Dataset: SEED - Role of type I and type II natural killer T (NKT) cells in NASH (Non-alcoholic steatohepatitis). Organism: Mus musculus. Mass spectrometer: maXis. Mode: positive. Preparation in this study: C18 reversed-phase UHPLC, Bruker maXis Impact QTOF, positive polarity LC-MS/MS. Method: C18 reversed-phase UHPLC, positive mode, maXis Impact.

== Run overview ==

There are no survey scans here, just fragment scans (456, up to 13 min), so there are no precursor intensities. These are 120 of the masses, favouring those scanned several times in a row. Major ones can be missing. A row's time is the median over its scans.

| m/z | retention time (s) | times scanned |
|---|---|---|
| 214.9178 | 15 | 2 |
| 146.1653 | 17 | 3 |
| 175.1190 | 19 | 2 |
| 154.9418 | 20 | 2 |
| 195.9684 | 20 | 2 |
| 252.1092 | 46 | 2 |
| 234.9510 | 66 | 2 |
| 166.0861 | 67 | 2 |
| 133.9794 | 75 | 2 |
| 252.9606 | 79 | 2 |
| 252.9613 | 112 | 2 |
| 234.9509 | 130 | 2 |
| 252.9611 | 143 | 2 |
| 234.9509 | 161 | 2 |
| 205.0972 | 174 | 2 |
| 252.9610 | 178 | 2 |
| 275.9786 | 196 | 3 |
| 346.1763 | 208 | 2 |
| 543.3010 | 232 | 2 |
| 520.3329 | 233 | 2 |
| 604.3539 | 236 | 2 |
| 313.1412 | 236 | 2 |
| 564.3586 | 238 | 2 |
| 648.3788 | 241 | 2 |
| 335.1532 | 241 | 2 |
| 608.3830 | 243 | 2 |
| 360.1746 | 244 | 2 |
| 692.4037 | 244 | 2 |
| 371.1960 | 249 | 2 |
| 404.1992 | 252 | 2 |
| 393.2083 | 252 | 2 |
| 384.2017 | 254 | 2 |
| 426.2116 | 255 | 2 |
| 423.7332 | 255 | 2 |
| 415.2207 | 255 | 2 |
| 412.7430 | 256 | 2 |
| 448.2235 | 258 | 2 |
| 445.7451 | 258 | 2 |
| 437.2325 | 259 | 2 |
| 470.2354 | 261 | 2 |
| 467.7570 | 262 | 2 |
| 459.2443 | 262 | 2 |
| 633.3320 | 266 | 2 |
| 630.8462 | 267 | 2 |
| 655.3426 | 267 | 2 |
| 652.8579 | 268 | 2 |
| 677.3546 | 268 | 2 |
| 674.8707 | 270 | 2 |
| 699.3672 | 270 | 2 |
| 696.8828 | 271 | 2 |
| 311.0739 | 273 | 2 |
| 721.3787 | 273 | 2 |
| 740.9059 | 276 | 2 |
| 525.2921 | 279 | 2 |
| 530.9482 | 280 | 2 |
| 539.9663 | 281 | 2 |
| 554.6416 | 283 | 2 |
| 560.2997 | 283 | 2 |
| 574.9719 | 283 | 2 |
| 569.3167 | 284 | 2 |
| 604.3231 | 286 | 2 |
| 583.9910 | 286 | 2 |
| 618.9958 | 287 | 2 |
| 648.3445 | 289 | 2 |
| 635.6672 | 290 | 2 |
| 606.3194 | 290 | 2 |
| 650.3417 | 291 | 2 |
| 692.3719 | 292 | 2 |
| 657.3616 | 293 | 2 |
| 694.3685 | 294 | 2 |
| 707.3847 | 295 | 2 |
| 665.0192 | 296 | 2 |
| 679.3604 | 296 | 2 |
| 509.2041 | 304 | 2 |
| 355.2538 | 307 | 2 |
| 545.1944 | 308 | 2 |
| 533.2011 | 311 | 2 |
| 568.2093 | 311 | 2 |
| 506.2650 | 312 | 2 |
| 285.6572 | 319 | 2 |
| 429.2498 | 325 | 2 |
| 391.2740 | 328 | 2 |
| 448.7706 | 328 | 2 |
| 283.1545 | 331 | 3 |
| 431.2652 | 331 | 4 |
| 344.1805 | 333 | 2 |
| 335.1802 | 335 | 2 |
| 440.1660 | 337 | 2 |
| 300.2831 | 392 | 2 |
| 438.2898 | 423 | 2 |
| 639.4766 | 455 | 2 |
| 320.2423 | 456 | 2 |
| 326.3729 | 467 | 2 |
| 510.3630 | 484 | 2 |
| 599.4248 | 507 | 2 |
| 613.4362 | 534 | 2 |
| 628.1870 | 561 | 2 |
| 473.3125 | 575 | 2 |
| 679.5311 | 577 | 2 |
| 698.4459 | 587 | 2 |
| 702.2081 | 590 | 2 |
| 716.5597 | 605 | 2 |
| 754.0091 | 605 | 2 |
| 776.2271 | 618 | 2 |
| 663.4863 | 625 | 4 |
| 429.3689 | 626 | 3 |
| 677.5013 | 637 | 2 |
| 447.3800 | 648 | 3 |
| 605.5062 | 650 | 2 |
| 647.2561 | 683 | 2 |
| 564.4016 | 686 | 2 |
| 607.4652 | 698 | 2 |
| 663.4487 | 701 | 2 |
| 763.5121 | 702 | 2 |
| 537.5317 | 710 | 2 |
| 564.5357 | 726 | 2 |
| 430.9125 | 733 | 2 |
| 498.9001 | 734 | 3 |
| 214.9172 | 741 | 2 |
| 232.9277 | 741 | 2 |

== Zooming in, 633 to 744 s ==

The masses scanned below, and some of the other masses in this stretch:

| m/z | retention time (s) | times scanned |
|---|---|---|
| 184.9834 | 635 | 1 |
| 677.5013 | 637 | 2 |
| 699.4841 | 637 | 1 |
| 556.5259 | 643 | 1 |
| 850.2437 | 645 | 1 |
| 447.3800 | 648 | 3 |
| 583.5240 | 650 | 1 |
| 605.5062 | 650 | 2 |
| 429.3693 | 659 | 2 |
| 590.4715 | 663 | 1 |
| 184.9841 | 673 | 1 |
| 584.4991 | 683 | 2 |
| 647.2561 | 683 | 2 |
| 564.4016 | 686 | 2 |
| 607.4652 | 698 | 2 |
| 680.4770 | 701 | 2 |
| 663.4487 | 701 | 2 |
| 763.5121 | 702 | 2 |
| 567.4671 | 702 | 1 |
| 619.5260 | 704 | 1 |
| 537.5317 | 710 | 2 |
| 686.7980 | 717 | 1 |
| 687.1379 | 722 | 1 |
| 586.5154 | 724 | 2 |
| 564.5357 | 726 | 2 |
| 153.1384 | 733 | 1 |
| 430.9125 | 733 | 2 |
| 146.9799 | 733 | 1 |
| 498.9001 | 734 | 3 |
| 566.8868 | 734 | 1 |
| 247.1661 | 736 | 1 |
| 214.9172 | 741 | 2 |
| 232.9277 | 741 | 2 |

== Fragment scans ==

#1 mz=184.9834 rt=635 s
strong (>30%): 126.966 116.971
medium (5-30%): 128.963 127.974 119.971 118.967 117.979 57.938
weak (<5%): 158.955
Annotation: Reads as inorganic or metal-containing ion. (p = 0.80)

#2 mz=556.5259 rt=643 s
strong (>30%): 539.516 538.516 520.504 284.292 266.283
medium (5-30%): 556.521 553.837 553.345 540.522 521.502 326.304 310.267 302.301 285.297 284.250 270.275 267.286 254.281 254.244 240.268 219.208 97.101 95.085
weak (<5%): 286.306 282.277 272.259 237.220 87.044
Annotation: Precursor loses H2O to 538.516, 2 H2O to 520.504. Low-mass fragments fit 97.101 C7H13+.

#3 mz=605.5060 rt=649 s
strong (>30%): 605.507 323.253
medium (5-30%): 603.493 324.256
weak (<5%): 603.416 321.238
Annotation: Tentative formulas, best first: C33H69N2O7+, score 0.11.

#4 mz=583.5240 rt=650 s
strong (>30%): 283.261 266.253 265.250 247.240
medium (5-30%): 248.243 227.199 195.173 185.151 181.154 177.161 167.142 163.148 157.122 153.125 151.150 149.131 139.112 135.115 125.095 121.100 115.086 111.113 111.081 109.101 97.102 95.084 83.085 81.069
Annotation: Low-mass fragments fit 115.086 C5H11N2O+, 111.081 C7H11O+, 109.101 C8H13+, 97.102 C7H13+, 83.085 C6H11+, 81.069 C6H9+.

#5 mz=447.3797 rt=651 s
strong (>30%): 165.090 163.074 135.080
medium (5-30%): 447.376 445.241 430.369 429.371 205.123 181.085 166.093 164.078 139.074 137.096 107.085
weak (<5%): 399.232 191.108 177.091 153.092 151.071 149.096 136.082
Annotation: Precursor loses H2O to 429.371. Low-mass fragments fit 107.085 C8H11+. Tentative formulas, best first: C27H52NaO3+, score 0.10.

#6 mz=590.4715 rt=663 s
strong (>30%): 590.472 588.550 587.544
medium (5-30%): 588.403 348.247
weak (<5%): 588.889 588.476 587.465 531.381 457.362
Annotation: Best ion formula, uncertain: C34H65NNaO5+. Some main peaks are unassigned, so the spectrum may be mixed.

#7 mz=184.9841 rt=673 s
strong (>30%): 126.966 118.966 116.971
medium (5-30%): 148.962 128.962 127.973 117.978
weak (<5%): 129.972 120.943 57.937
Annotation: Reads as inorganic or metal-containing ion. (p = 0.80)

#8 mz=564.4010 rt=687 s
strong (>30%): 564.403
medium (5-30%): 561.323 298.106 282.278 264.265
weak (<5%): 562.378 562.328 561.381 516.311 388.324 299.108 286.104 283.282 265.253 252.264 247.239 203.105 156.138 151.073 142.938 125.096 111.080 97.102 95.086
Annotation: Low-mass fragments fit 97.102 C7H13+, 95.086 C7H11+.

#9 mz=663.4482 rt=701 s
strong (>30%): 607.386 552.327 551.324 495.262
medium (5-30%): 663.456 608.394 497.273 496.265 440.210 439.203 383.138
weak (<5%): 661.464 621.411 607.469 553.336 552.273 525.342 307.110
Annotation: Precursor loses C4H8 to 607.386. Tentative formulas, best first: C38H63O9+, score 0.19.

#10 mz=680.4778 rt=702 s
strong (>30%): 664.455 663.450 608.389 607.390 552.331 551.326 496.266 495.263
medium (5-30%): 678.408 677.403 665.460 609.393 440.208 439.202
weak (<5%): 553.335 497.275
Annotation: Best ion formula, uncertain: C42H67NO4P+. (p = 0.63).
Assigned peaks:
  439.202 C26H32O4P+
  495.263 C30H40O4P+
  551.326 C34H48O4P+
  607.390 C38H56O4P+ (C4H11N lost)
  608.389 C37H55NO4P+ (C5H12 lost)
  663.450 C42H64O4P+ (NH3 lost)

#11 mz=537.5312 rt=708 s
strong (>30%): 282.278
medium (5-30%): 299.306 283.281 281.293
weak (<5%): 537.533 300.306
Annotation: Tentatively N-[2-(hexadecanoylamino)ethyl]hexadecanamide, CCCCCCCCCCCCCCCC(=O)NCCNC(=O)CCCCCCCCCCCCCCC or a related isomer (C34H68N2O2, [M+H]+). (p = 0.68). Class: Fatty Acyls.
Assigned peaks:
  282.278 C18H36NO+
  299.306 C18H39N2O+
  537.533 precursor

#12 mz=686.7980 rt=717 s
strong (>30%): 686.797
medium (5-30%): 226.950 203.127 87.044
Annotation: Reads as inorganic or metal-containing ion. A better scan would help confirm this. (p = 0.77)

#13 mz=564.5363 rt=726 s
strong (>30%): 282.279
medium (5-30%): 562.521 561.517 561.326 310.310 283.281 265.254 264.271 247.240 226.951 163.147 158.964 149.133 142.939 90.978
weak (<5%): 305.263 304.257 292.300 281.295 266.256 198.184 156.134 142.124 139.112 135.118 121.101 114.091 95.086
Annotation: Best ion formula, uncertain: C36H70NO3+. (p = 0.54).
Assigned peaks:
  114.091 C6H12NO+
  149.133 C11H17+
  163.147 C12H19+
  265.254 C18H33O+
  282.279 C18H36NO+
  292.300 C20H38N+
  310.310 C20H40NO+
Structure candidates for C36H69NO3 [M+H]+, most likely first:
  12-hydroxy-N-octadec-9-enoyloctadecanamide, CCCCCCCCC=CCCCCCCCC(=O)NC(=O)CCCCCCCCCCC(O)CCCCCC (0.32)
  not listed (0.68)

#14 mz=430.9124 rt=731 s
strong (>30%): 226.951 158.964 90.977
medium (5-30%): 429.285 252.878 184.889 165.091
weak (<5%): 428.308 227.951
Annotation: Reads as salt cluster ion. (p = 0.84)

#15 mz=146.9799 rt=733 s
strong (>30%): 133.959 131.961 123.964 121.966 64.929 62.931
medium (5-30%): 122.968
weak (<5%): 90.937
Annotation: Reads as inorganic or metal-containing ion. (p = 0.80)

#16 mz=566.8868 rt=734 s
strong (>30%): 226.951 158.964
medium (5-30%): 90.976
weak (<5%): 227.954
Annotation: Reads as salt cluster ion. (p = 0.80)

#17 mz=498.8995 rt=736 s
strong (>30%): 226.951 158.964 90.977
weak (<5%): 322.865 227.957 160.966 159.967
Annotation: Reads as salt cluster ion. (p = 0.96)

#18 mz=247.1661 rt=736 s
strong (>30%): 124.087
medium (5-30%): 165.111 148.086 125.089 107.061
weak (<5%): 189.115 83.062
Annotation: Best ion formula, uncertain: C12H19N6+. (p = 0.74).
Assigned peaks:
  107.061 C6H7N2+
  124.087 C6H10N3+
  148.086 C8H10N3+ (C4H9N3 lost)
  189.115 C10H13N4+ (C2H6N2 lost)

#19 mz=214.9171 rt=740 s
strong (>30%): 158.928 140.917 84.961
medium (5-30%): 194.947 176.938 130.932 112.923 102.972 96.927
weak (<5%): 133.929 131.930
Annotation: Reads as inorganic or metal-containing ion. (p = 0.80)

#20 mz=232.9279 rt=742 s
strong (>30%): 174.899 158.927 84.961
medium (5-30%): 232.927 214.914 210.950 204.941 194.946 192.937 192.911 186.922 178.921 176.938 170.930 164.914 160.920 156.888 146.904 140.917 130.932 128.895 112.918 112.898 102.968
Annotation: Reads as inorganic or metal-containing ion. (p = 0.80)

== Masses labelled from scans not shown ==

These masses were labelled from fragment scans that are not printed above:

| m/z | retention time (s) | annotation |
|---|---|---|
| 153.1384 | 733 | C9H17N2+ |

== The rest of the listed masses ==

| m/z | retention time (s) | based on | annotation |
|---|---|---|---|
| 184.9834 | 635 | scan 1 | probably an inorganic or metal-containing ion |
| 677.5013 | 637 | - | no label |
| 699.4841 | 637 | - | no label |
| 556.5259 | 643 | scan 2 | no label |
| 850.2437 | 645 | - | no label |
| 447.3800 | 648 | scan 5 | no label |
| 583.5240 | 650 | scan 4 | no label |
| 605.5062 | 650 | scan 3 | no label |
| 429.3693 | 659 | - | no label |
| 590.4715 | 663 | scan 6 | tentatively C34H65NNaO5+ (the spectrum may be mixed) |
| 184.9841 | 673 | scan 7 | probably an inorganic or metal-containing ion |
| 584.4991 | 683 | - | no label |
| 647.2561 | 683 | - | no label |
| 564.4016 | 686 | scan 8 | no label |
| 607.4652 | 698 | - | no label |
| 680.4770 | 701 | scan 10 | tentatively C42H67NO4P+ |
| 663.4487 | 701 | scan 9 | no label |
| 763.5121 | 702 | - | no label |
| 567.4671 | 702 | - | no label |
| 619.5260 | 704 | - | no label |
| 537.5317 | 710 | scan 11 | tentatively N-[2-(hexadecanoylamino)ethyl]hexadecanamide or an isomer, C34H68N2O2 [M+H]+, usually a lab contaminant |
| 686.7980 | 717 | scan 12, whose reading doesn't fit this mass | no label |
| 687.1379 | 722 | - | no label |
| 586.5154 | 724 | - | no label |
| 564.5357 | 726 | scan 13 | tentatively C36H70NO3+ |
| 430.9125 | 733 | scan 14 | probably a salt cluster ion |
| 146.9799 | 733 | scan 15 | probably an inorganic or metal-containing ion |
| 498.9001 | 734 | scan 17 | probably a salt cluster ion |
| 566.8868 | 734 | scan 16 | probably a salt cluster ion |
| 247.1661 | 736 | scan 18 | tentatively C12H19N6+ |
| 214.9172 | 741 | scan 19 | probably an inorganic or metal-containing ion |
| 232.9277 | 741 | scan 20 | probably an inorganic or metal-containing ion |